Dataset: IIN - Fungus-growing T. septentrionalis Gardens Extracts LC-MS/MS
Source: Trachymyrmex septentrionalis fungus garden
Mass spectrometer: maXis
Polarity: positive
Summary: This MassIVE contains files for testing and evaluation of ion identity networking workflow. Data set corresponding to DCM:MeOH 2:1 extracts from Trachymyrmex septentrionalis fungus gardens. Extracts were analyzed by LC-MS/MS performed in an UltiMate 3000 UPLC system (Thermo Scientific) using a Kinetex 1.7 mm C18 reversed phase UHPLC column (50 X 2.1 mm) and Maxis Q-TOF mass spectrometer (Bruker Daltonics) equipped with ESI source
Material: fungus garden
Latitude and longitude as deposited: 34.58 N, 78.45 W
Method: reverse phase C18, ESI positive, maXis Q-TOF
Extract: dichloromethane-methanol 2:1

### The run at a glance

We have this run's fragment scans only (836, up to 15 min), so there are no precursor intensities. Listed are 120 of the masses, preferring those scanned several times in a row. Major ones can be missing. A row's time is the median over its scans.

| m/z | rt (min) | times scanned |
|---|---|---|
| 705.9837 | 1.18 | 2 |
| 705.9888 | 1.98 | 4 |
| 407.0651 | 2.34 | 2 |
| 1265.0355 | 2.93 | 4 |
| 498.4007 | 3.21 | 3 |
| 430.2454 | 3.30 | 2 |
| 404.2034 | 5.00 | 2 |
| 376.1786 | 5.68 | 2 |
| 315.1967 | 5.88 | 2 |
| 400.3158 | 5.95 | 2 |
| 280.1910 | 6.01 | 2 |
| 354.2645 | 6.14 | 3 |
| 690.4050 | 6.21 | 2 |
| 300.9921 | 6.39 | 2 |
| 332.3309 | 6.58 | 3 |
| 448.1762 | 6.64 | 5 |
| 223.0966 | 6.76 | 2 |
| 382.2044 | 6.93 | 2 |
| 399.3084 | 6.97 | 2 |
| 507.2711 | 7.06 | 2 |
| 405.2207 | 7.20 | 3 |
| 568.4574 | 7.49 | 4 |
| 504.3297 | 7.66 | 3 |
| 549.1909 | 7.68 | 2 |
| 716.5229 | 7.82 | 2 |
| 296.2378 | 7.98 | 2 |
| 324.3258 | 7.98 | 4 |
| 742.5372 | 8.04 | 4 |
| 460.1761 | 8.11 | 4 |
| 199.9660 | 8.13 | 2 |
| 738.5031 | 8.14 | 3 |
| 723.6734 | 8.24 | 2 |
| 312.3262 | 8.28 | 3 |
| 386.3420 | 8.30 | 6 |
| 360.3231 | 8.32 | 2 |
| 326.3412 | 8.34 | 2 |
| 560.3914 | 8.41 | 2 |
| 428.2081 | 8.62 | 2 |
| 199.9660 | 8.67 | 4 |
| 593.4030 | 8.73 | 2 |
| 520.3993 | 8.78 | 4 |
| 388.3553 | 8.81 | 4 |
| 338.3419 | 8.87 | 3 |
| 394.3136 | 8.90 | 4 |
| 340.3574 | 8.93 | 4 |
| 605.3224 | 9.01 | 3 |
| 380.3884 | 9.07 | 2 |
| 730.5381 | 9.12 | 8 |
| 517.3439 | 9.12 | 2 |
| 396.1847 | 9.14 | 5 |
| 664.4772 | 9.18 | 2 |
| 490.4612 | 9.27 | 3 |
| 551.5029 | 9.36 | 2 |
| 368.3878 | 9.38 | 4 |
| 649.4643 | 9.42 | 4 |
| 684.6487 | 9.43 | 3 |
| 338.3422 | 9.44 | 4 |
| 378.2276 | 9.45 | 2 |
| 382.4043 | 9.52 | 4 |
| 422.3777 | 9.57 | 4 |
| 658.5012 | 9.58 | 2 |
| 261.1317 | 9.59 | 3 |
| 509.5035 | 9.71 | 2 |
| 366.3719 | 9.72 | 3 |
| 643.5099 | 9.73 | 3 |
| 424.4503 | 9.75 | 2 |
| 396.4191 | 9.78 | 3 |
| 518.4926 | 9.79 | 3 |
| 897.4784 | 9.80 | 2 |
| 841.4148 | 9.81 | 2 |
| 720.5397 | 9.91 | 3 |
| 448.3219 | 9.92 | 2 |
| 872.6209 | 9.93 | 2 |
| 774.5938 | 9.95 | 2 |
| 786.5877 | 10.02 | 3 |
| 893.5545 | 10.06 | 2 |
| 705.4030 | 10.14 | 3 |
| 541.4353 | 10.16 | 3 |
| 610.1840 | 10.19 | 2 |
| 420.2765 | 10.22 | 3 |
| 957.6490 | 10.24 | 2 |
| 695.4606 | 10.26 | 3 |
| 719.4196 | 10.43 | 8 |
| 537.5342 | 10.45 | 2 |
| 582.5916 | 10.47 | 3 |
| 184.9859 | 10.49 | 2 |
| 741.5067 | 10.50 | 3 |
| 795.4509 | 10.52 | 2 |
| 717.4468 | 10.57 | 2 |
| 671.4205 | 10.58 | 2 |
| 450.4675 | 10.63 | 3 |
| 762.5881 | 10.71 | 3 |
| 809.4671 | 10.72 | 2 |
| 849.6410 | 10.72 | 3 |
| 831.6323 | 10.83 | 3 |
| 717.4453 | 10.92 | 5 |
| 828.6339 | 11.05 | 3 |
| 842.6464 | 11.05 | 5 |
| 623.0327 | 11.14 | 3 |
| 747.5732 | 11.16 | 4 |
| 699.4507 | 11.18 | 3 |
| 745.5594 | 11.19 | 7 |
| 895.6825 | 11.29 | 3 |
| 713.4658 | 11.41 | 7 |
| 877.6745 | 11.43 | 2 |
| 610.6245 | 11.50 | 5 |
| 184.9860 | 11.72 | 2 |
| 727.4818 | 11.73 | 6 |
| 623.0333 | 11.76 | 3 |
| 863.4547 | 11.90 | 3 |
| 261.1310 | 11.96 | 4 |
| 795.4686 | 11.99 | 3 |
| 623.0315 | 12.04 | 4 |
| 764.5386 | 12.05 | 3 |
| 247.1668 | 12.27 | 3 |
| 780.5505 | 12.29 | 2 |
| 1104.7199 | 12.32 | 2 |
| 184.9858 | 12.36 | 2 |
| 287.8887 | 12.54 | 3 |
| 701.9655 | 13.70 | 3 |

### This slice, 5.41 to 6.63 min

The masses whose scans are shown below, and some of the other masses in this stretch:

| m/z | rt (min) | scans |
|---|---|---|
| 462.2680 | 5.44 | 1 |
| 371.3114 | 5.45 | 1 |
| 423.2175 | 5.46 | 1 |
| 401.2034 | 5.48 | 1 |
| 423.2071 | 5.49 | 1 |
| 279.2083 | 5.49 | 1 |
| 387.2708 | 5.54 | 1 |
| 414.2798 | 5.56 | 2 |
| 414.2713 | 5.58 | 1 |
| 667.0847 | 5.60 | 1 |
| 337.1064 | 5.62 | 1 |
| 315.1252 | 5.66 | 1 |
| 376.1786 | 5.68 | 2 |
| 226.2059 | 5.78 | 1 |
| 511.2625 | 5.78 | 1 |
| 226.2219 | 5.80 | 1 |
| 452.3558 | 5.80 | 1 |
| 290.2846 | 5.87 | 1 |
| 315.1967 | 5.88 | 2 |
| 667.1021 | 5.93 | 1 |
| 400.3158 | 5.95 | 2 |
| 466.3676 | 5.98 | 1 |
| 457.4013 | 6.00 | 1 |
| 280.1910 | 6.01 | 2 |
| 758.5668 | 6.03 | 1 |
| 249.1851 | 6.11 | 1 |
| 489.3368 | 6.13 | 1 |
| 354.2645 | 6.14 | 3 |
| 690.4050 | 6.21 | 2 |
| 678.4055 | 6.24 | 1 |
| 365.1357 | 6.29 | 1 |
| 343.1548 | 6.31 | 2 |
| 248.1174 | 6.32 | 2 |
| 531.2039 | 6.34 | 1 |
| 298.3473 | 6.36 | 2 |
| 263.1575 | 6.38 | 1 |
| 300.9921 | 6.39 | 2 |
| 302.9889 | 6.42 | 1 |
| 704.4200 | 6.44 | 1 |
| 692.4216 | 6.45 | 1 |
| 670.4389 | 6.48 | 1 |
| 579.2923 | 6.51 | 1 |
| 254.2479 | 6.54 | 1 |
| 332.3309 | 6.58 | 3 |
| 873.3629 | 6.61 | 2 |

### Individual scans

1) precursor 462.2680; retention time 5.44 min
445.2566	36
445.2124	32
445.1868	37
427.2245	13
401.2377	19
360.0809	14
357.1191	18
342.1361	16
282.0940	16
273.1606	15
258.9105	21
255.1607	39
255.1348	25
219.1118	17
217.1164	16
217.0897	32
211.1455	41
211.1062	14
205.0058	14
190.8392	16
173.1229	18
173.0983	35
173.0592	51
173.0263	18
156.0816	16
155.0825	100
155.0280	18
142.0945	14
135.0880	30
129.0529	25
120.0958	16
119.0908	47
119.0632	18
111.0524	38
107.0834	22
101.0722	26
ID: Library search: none. No formula scored well. By mass alone: 156.0816 C11H10N+, 101.0722 C4H9N2O+.

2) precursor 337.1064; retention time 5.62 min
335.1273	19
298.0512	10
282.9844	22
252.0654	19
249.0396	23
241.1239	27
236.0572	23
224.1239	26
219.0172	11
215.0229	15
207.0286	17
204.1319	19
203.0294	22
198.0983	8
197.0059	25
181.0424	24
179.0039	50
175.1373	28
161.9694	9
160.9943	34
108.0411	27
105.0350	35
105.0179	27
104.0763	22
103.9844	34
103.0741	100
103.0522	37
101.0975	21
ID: Tentative composition C18H18NaO5+. This scan alone may not settle the call.

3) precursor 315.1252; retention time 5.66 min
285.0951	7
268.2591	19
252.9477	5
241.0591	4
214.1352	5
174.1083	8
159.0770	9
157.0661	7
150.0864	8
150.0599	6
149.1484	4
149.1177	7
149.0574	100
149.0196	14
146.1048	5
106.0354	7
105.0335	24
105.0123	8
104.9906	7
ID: Tentative composition C18H19O5+. This scan alone may not settle the call. Some main peaks are unassigned, so the spectrum may be mixed.

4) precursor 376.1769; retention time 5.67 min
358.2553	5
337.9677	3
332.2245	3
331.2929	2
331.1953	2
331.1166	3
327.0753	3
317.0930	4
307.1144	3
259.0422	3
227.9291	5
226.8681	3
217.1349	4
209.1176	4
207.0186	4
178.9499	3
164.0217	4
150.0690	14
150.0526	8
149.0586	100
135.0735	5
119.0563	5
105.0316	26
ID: Tentative composition C20H26NO6+. This scan alone may not settle the call. Estimated probability 0.76.
Fragment ions:
149.0586 = C9H9O2+

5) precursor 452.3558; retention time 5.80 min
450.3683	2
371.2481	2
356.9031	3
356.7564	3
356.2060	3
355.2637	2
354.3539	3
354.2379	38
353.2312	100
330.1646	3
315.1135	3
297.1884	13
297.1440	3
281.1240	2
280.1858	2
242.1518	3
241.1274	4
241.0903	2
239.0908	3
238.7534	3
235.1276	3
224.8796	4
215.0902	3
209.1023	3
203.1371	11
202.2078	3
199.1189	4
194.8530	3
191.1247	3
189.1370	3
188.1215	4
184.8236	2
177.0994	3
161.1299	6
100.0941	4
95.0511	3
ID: Tentative composition C30H46NO2+. This scan alone may not settle the call. Some main peaks are unassigned, so the spectrum may be mixed.

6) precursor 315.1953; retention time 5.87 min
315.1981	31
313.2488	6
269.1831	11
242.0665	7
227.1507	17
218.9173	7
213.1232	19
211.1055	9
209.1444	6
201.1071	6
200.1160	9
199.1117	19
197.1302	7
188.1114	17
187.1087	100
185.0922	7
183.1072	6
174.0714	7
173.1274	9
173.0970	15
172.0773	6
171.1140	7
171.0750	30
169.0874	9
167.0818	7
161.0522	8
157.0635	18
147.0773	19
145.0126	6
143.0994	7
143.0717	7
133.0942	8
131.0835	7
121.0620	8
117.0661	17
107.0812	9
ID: Ion formula C20H27O3+; adduct and structure open. Some main peaks are unassigned, so the spectrum may be mixed.

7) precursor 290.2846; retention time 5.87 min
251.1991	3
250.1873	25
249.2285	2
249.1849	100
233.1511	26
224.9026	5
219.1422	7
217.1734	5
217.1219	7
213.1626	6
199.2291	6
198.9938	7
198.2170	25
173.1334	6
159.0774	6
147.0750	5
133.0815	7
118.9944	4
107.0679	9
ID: Tentative composition C20H36N+. Some main peaks are unassigned, so the spectrum may be mixed.

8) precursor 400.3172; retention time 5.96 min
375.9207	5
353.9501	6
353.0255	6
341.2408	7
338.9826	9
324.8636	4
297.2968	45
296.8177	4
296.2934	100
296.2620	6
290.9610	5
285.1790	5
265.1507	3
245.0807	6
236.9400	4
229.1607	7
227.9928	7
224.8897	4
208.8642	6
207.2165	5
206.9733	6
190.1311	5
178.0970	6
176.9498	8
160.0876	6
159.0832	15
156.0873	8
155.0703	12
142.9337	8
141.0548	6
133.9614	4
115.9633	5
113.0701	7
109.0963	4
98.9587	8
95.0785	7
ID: Ion C21H42N3O4+, likely [M+H]+ of C21H41N3O4; structure open. Estimated probability 0.81. Class: Carboxylic acids and derivatives. This scan alone may not settle the call.
Fragment ions:
113.0701 = C5H9N2O+
141.0548 = C7H9O3+
155.0703 = C8H11O3+
178.0970 = C9H12N3O+
285.1790 = C14H25N2O4+
296.2934 = C19H38NO+
341.2408 = C18H33N2O4+ (C3H9N lost)
Structure candidates for C21H41N3O4 [M+H]+, most likely first:
Citrulline-C15:0, CCCCCCCCCCCCCCC(=O)NC(CCCNC(N)=O)C(=O)O (in silico): 0.08
not listed: 0.92

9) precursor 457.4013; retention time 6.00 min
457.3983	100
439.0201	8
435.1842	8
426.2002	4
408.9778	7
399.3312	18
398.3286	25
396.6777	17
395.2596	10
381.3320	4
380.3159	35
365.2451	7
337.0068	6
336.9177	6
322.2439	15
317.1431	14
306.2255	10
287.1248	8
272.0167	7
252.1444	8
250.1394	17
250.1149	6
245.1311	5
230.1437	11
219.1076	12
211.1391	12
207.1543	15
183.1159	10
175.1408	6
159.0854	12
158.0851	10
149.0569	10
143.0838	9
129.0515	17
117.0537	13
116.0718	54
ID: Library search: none. Candidate ion formulas, none certain: C26H53N2O4+, score 0.13. Neutral losses: C3H9N to 398.3286. By mass alone: 117.0537 C5H9O3+, 116.0718 C5H10NO2+.

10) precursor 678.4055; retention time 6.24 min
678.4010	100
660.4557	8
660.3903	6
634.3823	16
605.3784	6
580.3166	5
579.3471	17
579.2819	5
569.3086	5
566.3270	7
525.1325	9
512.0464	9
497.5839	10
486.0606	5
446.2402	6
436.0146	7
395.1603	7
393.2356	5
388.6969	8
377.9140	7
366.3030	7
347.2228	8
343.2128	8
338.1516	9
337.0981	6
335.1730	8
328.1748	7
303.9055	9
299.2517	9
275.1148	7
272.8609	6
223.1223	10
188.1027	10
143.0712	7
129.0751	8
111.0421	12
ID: Tentative composition C32H57N5NaO9+. Estimated probability 0.58.
Fragment ions:
111.0421 = C4H8NaO2+
143.0712 = C7H11O3+
188.1027 = C7H14N3O3+
580.3166 = C27H47N3NaO9+ (C5H10N2 lost)
605.3784 = C31H54N2NaO8+ (CH3N3O lost)
660.3903 = C32H55N5NaO8+ (H2O lost)
678.4010 = C32H57N5NaO9+ precursor
Structure candidates for C32H57N5O9 [M+Na]+, most likely first:
Globomycin, CCCCCCC1OC(=O)CN=C(O)C(C(C)O)N=C(O)C(CO)N=C(O)C(C(C)CC)N=C(O)C(CC(C)C)N(C)C(=O)C1C: 0.38
not listed: 0.62

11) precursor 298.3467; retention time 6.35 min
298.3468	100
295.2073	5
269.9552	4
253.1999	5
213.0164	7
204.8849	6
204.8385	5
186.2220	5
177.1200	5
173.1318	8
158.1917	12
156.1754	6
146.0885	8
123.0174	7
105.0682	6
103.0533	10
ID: Tentative composition C20H44N+.

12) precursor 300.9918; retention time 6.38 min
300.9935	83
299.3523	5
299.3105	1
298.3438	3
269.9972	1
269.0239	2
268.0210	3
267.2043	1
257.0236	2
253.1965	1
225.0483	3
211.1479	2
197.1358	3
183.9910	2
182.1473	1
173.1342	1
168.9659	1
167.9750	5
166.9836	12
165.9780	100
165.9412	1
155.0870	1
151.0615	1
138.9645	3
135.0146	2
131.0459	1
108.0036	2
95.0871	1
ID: Ion C14H9N2S3+, likely [M+H]+ of C14H8N2S3; structure open. This scan alone may not settle the call. Estimated probability 0.82.
Fragment ions:
165.9780 = C7H4NS2+
300.9935 = C14H9N2S3+ precursor

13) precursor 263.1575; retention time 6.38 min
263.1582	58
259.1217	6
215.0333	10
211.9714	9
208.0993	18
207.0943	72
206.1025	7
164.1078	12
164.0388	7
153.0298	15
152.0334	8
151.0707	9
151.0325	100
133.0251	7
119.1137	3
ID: Tentative composition C15H23N2S+. This spectrum alone may not be enough to confirm it. Estimated probability 0.61.
Fragment ions:
151.0325 = C7H7N2S+
207.0943 = C11H15N2S+ (C4H8 lost)
263.1582 = C15H23N2S+ precursor
Structure candidates for C15H22N2S [M+H]+, most likely first:
N,N-dibutyl-1,3-benzothiazol-2-amine, CCCCN(CCCC)c1nc2ccccc2s1: 0.28
not listed: 0.72

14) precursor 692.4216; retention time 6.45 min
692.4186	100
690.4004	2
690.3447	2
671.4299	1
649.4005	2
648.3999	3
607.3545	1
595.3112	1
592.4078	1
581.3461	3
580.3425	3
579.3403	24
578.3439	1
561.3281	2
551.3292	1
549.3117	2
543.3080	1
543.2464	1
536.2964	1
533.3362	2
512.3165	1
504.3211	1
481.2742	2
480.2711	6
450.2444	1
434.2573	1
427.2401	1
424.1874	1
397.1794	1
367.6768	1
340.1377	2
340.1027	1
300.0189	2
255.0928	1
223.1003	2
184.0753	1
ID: Tentative composition C33H59N5NaO9+. This ion alone may not settle the call. Estimated probability 0.73.
Fragment ions:
184.0753 = C12H10NO+
549.3117 = C27H46N2NaO8+
692.4186 = C33H59N5NaO9+ precursor

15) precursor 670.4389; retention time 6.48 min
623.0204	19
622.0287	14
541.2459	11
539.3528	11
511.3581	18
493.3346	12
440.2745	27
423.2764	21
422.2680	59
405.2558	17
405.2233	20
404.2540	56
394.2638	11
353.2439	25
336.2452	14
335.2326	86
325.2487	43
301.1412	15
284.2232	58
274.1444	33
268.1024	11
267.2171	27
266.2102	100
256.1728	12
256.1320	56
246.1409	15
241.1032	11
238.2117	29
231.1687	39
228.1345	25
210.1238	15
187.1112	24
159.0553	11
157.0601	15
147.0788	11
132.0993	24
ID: Ion C33H60N5O9+, likely [M+H]+ of C33H59N5O9; structure open. Estimated probability 0.75.
Fragment ions:
157.0601 = C6H9N2O3+
159.0553 = C9H7N2O+
187.1112 = C13H15O+
210.1238 = C10H16N3O2+
228.1345 = C10H18N3O3+
241.1032 = C7H17N2O7+
256.1320 = C16H18NO2+
266.2102 = C16H28NO2+
267.2171 = C14H27N4O+
274.1444 = C16H20NO3+
284.2232 = C16H30NO3+
325.2487 = C18H33N2O3+
335.2326 = C19H31N2O3+
336.2452 = C22H30N3+
353.2439 = C19H33N2O4+
394.2638 = C16H36N5O6+
404.2540 = C22H34N3O4+
405.2233 = C18H33N2O8+
422.2680 = C22H36N3O5+
423.2764 = C24H39O6+
Structure candidates for C33H59N5O9 [M+H]+, most likely first:
Stephensiolide I, CCCCCCCCCCCC(=O)NC1C(=O)NC(CO)C(=O)NC(CO)C(=O)NC(C(C)C)C(=O)NC(C(C)CC)C(=O)OC1C: 0.38
not listed: 0.62

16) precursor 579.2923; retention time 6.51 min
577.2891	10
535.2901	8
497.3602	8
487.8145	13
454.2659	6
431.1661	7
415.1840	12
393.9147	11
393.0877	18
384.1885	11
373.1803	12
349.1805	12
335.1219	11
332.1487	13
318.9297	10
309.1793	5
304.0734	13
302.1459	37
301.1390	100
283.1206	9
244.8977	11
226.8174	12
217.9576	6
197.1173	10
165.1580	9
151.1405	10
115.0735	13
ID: Tentative composition C32H44NaO8+. Estimated probability 0.60.
Fragment ions:
197.1173 = C11H17O3+
301.1390 = C16H22NaO4+

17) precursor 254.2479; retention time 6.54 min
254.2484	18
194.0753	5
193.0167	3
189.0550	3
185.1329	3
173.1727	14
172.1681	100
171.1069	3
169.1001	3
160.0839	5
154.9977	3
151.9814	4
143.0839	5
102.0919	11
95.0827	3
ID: Ion formula C16H32NO+; adduct and structure open. This scan alone may not settle the call. Estimated probability 0.96.
Fragment ions:
102.0919 = C5H12NO+
172.1681 = C10H22NO+ (C6H10 lost)
254.2484 = C16H32NO+ precursor
Structure candidates for C16H31NO [M+H]+, most likely first:
N-cyclohexyldecanamide, CCCCCCCCCC(=O)NC1CCCCC1: 0.18
not listed: 0.82

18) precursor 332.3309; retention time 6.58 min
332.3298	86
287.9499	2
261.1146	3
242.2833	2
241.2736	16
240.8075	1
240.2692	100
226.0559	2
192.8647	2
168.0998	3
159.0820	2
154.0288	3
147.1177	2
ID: [M]+ of C23H42N: Benzyl-dimethyl-tetradecylammonium, CCCCCCCCCCCCCC[N+](C)(C)Cc1ccccc1, or an isomer much like it. Estimated probability 0.95. Class: Benzene and substituted derivatives.
Fragment ions:
240.2692 = C16H34N+ (C7H8 lost)
332.3298 = C23H42N+ precursor

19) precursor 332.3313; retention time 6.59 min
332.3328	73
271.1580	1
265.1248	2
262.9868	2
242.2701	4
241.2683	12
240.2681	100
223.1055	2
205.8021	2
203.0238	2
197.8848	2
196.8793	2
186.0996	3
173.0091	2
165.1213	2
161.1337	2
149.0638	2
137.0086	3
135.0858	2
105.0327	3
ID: [M]+ of C23H42N; probably Benzyl-dimethyl-tetradecylammonium, CCCCCCCCCCCCCC[N+](C)(C)Cc1ccccc1 or a near isomer. Estimated probability 0.89. Class: Benzene and substituted derivatives. This scan alone may not settle the call.
Fragment ions:
240.2681 = C16H34N+ (C7H8 lost)
332.3328 = C23H42N+ precursor
Structure candidates for C23H42N [M]+, most likely first:
Benzyl-dimethyl-tetradecylammonium, CCCCCCCCCCCCCC[N+](C)(C)Cc1ccccc1: 0.35
not listed: 0.65

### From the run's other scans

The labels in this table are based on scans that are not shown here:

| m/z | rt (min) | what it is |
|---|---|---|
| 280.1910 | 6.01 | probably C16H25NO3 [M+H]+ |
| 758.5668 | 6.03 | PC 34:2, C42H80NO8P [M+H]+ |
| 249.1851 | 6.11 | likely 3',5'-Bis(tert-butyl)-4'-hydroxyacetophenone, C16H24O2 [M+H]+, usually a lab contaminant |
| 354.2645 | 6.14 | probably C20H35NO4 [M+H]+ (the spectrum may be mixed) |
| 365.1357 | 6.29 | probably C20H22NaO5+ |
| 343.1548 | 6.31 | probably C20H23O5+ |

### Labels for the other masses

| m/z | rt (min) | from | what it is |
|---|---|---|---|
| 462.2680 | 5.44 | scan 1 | unknown |
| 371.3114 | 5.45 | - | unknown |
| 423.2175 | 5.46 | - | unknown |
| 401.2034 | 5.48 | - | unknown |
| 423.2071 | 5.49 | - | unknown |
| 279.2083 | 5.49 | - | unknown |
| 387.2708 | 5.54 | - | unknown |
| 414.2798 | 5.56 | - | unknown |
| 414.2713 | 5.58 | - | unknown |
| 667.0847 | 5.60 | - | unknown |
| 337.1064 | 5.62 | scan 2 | tentatively C18H18NaO5+ |
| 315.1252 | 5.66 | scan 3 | tentatively C18H19O5+ (the spectrum may be mixed) |
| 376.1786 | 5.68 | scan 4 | tentatively C20H26NO6+ |
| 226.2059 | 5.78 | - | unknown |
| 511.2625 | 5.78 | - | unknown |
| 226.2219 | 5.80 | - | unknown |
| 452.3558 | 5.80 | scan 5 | tentatively C30H46NO2+ (the spectrum may be mixed) |
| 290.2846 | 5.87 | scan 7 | tentatively C20H36N+ (the spectrum may be mixed) |
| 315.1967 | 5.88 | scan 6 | probably C20H27O3+ (the spectrum may be mixed) |
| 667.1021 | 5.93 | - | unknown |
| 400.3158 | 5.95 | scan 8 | probably C21H41N3O4 [M+H]+ |
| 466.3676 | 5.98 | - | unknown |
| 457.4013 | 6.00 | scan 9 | unknown |
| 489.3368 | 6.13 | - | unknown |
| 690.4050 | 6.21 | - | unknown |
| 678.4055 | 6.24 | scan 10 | tentatively C32H57N5NaO9+ |
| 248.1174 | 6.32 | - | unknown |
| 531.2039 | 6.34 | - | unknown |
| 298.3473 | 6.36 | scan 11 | tentatively C20H44N+ |
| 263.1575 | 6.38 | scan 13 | tentatively C15H23N2S+ |
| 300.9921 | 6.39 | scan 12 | probably C14H8N2S3 [M+H]+ |
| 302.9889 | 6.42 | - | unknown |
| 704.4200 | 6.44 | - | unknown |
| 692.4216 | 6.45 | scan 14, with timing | probably [M+Na]+ of the molecule that gives 670.4389 (C33H59N5O9) |
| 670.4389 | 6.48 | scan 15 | probably C33H59N5O9 [M+H]+ |
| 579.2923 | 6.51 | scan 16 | tentatively C32H44NaO8+ |
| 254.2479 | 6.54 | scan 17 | probably C16H32NO+ |
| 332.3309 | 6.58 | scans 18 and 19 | Benzyl-dimethyl-tetradecylammonium or an isomer, C23H42N [M]+, usually a lab contaminant |
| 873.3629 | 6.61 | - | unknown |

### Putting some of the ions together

- At 6.48 min, 2 masses probably come from one molecule, C33H59N5O9: 670.4389 [M+H]+ and 692.4216 [M+Na]+.